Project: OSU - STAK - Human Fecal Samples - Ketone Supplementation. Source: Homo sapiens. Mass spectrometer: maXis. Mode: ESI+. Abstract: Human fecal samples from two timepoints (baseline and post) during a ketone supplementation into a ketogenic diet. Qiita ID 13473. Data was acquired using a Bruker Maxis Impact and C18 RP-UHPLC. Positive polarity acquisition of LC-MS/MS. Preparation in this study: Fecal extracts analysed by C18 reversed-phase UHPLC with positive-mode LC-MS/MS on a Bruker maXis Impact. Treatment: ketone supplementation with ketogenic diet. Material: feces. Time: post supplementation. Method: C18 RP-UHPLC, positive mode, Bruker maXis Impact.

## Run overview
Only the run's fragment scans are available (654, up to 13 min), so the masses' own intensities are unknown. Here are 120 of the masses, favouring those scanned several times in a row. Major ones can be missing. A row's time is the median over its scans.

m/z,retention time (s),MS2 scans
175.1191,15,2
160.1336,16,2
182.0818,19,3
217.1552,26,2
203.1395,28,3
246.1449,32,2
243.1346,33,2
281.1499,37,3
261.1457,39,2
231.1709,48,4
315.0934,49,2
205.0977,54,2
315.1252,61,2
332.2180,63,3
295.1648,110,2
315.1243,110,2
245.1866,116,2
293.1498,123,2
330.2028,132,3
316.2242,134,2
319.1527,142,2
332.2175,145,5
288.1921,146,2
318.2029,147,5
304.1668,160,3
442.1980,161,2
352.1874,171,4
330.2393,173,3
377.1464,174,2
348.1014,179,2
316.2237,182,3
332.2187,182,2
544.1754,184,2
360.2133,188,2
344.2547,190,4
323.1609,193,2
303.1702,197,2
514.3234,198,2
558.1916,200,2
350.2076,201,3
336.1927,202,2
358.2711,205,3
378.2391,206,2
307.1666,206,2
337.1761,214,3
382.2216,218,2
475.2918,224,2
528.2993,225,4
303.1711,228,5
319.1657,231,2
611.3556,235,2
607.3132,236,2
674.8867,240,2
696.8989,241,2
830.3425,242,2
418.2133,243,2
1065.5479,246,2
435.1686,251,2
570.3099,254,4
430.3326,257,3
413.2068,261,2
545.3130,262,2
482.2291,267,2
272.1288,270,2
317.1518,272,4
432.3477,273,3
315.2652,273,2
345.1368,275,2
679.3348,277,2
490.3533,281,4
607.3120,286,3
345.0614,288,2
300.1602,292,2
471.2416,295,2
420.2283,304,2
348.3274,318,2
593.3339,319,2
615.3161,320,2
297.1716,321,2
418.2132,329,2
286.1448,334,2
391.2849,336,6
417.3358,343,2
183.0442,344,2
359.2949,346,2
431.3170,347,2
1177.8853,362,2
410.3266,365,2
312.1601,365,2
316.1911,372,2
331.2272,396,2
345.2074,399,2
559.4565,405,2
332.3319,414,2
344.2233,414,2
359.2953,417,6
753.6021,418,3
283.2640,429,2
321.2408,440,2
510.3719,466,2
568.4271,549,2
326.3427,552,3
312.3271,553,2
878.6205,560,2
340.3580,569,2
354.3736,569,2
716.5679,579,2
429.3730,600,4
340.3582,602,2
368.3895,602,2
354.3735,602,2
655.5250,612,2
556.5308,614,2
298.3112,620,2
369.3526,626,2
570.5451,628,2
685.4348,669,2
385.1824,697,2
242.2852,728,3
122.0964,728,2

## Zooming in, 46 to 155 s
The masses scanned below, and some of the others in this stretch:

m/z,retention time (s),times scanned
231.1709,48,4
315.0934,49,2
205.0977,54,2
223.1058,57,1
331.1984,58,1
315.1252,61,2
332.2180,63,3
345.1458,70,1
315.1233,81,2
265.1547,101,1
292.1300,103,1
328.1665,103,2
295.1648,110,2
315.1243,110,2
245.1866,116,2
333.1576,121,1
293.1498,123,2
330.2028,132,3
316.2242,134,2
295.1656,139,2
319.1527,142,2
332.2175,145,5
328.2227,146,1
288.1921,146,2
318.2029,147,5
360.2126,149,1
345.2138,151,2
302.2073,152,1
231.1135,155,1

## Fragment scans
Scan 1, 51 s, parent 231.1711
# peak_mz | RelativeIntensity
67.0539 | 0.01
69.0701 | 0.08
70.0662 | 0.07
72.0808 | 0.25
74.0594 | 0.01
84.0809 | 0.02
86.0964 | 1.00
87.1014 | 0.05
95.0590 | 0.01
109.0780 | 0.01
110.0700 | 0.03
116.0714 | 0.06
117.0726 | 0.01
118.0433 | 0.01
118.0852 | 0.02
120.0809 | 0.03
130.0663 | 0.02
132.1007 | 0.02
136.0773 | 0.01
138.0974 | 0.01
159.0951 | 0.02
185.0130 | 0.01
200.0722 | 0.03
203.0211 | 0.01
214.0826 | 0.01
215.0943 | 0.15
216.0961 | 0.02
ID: Tentatively H-Ile-Val-OH, CCC(C)C(N)C(=O)NC(C(=O)O)C(C)C or a related isomer (C11H22N2O3, [M+H]+). A better scan would help confirm this.
Candidates for C11H22N2O3 [M+H]+, with the chance of each: H-Ile-Val-OH, CCC(C)C(N)C(=O)NC(C(=O)O)C(C)C: 0.10; Leucylvaline, CC(C)CC(N)C(=O)NC(C(=O)O)C(C)C: 0.08; other: 0.82

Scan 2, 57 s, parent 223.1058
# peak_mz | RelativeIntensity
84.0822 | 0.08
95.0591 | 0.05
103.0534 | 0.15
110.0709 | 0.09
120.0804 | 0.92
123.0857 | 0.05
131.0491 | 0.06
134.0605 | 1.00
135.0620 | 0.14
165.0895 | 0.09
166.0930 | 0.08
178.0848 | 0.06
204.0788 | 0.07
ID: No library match. No formula scored well. Fragments with one fitting formula: 120.0804 C8H10N+.

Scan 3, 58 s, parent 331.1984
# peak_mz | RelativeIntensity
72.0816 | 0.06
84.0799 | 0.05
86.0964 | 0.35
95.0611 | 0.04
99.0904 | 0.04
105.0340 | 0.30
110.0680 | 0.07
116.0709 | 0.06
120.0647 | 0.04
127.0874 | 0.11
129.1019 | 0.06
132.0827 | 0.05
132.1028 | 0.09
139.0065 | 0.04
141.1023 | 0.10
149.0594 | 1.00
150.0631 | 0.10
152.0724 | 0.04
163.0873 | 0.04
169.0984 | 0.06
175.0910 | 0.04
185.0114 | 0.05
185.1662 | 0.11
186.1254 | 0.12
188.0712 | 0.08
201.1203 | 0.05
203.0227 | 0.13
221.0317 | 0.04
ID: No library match. No formula scored well. Fragments with one fitting formula: 141.1023 C7H13N2O+, 127.0874 C6H11N2O+, 116.0709 C5H10NO2+, 86.0964 C5H12N+.

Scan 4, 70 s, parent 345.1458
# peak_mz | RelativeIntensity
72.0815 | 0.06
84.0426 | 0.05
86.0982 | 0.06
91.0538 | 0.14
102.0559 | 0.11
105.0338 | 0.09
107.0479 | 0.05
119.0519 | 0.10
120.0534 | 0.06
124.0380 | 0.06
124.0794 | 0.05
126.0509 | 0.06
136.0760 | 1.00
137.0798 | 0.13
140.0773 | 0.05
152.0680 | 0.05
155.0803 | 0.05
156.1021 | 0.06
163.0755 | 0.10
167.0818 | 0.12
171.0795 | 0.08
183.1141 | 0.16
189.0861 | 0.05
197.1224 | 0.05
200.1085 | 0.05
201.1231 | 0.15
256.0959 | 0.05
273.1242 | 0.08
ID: Tentatively Tyr-Tyr, NC(Cc1ccc(O)cc1)C(=O)NC(Cc1ccc(O)cc1)C(=O)O or a related isomer (C18H20N2O5, [M+H]+).
Candidates for C18H20N2O5 [M+H]+, with the chance of each: Tyr-Tyr, NC(Cc1ccc(O)cc1)C(=O)NC(Cc1ccc(O)cc1)C(=O)O: 0.15; other: 0.85

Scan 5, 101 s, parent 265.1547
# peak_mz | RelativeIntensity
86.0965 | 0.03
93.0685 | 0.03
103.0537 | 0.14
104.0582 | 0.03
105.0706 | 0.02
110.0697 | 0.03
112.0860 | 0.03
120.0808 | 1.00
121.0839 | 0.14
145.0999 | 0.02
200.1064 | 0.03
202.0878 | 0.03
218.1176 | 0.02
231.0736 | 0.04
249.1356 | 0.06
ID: Likely Phenylalanylvaline, CC(C)C(NC(=O)C(N)Cc1ccccc1)C(=O)O or a close isomer (C14H20N2O3, [M+H]+).

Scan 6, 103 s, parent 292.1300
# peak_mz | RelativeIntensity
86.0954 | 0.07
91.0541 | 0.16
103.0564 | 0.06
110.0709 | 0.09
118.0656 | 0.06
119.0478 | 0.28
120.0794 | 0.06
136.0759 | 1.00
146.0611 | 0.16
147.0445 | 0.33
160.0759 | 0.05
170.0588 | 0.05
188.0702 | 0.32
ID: Likely formula C14H17N3O4 ([M+H]+, ion C14H18N3O4+).

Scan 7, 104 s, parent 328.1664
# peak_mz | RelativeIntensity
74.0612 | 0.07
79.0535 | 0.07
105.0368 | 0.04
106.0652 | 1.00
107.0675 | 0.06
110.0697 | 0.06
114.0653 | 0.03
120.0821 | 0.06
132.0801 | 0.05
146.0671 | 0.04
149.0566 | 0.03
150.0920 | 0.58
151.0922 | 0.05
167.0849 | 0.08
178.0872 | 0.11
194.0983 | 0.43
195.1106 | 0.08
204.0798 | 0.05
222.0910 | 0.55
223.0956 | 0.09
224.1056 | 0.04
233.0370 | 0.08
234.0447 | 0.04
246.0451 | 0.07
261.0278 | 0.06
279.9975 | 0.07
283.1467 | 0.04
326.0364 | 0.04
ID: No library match. Tentative formulas, best first: C18H22N3O3+ 0.46. Fragments with one fitting formula: 150.0920 C9H12NO+, 106.0652 C7H8N+.

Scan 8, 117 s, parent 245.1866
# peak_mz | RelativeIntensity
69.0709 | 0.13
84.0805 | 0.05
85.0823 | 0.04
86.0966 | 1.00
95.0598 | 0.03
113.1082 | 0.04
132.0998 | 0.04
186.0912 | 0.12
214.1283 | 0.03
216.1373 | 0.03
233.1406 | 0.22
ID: Likely formula C12H24N2O3 ([M+H]+, ion C12H25N2O3+). A better scan would help confirm this.

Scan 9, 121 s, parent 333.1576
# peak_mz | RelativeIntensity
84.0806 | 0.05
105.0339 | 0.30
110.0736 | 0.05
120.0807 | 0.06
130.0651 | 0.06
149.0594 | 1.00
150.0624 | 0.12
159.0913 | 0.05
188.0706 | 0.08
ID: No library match. Tentative formulas, best first: C14H26N2O5P+ 0.72. The first would be C14H25N2O5P as [M+H]+. Fragments with one fitting formula: 159.0913 C10H11N2+, 130.0651 C9H8N+, 120.0807 C8H10N+, 84.0806 C5H10N+.

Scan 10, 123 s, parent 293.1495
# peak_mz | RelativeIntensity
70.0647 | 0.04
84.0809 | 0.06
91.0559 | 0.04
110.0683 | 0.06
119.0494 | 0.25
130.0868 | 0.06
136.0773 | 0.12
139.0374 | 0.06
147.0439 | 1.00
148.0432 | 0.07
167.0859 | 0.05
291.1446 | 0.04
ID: Likely formula C15H20N2O4 ([M+H]+, ion C15H21N2O4+).
Candidates for C15H20N2O4 [M+H]+, with the chance of each: NC(CCCCNC(=O)C=Cc1ccc(O)cc1)C(=O)O (in silico): 0.14; other: 0.86

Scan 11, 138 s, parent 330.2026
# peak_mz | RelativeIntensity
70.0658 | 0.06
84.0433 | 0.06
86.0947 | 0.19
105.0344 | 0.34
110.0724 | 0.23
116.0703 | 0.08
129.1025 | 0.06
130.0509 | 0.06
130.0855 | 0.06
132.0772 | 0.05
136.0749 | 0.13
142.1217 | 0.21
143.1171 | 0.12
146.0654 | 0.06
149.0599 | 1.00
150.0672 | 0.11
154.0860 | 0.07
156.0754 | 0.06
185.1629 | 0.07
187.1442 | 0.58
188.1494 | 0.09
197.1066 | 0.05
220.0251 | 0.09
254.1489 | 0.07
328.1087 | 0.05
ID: Tentative composition C15H28N3O5+. This spectrum alone may not be enough to confirm it.

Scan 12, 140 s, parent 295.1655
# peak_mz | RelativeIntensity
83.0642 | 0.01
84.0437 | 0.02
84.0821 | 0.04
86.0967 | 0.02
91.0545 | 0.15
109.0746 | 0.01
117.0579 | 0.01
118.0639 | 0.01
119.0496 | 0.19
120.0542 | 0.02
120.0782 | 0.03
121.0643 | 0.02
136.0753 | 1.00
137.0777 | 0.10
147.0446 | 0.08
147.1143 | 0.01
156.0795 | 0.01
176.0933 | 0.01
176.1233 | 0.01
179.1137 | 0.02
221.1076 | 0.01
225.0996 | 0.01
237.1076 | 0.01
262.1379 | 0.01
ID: [M+H]+ of C15H22N2O4: H-Tyr-Leu-OH, CC(C)CC(NC(=O)C(N)Cc1ccc(O)cc1)C(=O)O, or an isomer much like it.
Candidates for C15H22N2O4 [M+H]+, with the chance of each: H-Tyr-Leu-OH, CC(C)CC(NC(=O)C(N)Cc1ccc(O)cc1)C(=O)O: 0.40; H-Tyr-Ile-OH, CCC(C)C(NC(=O)C(N)Cc1ccc(O)cc1)C(=O)O: 0.09; other: 0.51

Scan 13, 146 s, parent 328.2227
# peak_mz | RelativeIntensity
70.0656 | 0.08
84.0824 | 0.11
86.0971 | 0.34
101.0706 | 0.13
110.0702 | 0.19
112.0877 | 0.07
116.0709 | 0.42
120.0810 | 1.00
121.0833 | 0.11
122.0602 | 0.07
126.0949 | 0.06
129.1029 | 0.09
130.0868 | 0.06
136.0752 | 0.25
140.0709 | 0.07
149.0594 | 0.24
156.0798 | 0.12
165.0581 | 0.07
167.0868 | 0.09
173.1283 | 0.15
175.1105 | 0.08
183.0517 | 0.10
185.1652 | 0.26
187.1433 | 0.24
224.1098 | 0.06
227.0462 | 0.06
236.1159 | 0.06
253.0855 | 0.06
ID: Likely formula C16H29N3O4 ([M+H]+, ion C16H30N3O4+).

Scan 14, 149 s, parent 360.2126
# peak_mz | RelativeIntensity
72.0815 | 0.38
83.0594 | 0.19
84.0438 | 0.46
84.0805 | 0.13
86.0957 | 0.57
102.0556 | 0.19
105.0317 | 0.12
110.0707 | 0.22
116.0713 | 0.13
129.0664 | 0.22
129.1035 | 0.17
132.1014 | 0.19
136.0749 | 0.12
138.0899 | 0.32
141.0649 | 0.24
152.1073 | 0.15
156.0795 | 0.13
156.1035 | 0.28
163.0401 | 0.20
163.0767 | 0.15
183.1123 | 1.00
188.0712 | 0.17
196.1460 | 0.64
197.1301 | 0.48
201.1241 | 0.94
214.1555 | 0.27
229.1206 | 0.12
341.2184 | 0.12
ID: Tentatively Glu-Leu-Val, CC(C)CC(NC(=O)C(N)CCC(=O)O)C(=O)NC(C(=O)O)C(C)C or a related isomer (C16H29N3O6, [M+H]+).

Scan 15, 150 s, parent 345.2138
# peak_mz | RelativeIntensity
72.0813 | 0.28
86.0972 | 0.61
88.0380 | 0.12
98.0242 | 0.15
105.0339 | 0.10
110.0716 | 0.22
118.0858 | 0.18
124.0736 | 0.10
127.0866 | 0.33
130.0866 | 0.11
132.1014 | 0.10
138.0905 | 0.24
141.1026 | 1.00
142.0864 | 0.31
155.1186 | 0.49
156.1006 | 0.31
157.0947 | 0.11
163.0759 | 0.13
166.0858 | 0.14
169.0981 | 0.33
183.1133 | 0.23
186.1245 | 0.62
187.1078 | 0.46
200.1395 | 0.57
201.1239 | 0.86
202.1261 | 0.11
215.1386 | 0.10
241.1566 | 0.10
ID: Likely formula C15H28N4O5 ([M+H]+, ion C15H29N4O5+).
Candidates for C15H28N4O5 [M+H]+, with the chance of each: Asn-Leu-Val, CC(C)CC(NC(=O)C(N)CC(N)=O)C(=O)NC(C(=O)O)C(C)C: 0.07; Asn-Val-Leu, CC(C)CC(NC(=O)C(NC(=O)C(N)CC(N)=O)C(C)C)C(=O)O: 0.05; Leu-Asn-Val, CC(C)CC(N)C(=O)NC(CC(N)=O)C(=O)NC(C(=O)O)C(C)C: 0.04; other: 0.84

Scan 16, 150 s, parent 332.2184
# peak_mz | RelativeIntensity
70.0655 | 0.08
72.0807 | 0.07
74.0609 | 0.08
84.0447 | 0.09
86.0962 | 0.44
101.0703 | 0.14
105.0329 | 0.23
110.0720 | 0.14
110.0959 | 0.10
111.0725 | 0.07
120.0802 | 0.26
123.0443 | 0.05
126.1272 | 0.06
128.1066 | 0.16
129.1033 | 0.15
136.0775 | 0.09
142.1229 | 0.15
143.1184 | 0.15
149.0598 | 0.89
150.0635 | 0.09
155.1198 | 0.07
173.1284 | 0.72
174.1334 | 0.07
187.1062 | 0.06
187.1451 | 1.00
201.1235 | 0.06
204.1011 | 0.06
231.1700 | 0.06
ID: Likely formula C15H29N3O5 ([M+H]+, ion C15H30N3O5+).
Candidates for C15H29N3O5 [M+H]+, with the chance of each: Thr-Val-Ile, CCC(C)C(NC(=O)C(NC(=O)C(N)C(C)O)C(C)C)C(=O)O: 0.09; Thr-Val-Leu, CC(C)CC(NC(=O)C(NC(=O)C(N)C(C)O)C(C)C)C(=O)O: 0.04; other: 0.87

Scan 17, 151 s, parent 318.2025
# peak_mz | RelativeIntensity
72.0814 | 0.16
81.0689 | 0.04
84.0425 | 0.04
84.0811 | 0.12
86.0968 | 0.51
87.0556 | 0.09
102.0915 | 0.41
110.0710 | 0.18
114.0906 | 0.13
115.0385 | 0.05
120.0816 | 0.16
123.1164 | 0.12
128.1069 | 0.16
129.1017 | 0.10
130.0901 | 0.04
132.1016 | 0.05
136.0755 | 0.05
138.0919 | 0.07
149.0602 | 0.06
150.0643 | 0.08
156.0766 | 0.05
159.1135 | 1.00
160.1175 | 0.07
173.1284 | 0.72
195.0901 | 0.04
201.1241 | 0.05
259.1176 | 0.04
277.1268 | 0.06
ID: Likely formula C14H27N3O5 ([M+H]+, ion C14H28N3O5+). Class: Carboxylic acids and derivatives.
Candidates for C14H27N3O5 [M+H]+, with the chance of each: Ser-Val-Leu, CC(C)CC(NC(=O)C(NC(=O)C(N)CO)C(C)C)C(=O)O: 0.13; Ser-Val-Ile, CCC(C)C(NC(=O)C(NC(=O)C(N)CO)C(C)C)C(=O)O: 0.07; other: 0.80

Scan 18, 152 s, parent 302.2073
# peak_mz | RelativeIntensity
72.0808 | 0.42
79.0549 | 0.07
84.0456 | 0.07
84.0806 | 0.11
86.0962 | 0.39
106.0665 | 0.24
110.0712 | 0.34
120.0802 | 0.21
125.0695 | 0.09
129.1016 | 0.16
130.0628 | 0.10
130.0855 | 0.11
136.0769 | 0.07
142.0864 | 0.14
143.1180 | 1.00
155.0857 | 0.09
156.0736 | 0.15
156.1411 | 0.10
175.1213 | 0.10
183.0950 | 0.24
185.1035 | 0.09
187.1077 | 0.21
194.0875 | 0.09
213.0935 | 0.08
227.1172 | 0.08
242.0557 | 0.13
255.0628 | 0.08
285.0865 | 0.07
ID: Likely formula C14H27N3O4 ([M+H]+, ion C14H28N3O4+). A better scan would help confirm this.
Candidates for C14H27N3O4 [M+H]+, with the chance of each: Ala-Leu-Val, CC(C)CC(NC(=O)C(C)N)C(=O)NC(C(=O)O)C(C)C: 0.10; Ala-Ile-Val, CCC(C)C(NC(=O)C(C)N)C(=O)NC(C(=O)O)C(C)C: 0.09; other: 0.81

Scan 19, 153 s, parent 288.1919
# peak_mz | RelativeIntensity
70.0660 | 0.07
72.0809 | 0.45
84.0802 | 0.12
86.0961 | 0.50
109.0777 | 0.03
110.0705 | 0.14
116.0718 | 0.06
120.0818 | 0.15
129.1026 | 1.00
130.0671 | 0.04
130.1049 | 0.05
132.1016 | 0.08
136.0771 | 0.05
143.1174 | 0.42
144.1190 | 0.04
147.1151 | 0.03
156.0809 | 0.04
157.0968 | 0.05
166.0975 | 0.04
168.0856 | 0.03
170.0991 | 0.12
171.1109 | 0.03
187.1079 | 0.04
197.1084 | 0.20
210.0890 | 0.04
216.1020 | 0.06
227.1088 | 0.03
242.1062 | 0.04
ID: Likely formula C13H25N3O4 ([M+H]+, ion C13H26N3O4+).
Candidates for C13H25N3O4 [M+H]+, with the chance of each: Gly-Ile-Val, CCC(C)C(NC(=O)CN)C(=O)NC(C(=O)O)C(C)C: 0.07; Gly-Val-Ile, CCC(C)C(NC(=O)C(NC(=O)CN)C(C)C)C(=O)O: 0.06; other: 0.87

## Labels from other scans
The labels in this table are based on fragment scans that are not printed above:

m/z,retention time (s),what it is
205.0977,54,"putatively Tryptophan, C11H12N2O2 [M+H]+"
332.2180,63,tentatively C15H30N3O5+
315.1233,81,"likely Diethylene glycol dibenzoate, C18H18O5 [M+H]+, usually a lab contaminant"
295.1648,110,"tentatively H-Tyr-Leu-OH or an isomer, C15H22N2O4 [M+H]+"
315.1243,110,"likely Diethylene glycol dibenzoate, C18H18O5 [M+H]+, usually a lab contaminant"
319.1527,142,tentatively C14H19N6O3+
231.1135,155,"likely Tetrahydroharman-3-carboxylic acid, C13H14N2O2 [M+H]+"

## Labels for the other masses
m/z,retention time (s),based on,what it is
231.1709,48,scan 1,"tentatively H-Ile-Val-OH or an isomer, C11H22N2O3 [M+H]+"
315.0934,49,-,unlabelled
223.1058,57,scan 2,unlabelled
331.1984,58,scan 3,unlabelled
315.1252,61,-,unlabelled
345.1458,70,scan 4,"tentatively Tyr-Tyr or an isomer, C18H20N2O5 [M+H]+"
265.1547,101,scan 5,"likely Phenylalanylvaline or an isomer, C14H20N2O3 [M+H]+"
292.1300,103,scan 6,probably C14H17N3O4 [M+H]+
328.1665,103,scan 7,unlabelled
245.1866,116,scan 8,probably C12H24N2O3 [M+H]+
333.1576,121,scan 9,unlabelled
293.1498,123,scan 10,probably C15H20N2O4 [M+H]+
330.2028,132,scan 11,tentatively C15H28N3O5+
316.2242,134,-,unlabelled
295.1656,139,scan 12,"H-Tyr-Leu-OH or an isomer, C15H22N2O4 [M+H]+"
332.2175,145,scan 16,probably C15H29N3O5 [M+H]+
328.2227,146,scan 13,probably C16H29N3O4 [M+H]+
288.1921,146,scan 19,probably C13H25N3O4 [M+H]+
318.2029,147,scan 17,probably C14H27N3O5 [M+H]+
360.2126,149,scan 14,"tentatively Glu-Leu-Val or an isomer, C16H29N3O6 [M+H]+"
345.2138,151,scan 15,probably C15H28N4O5 [M+H]+
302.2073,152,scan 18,probably C14H27N3O4 [M+H]+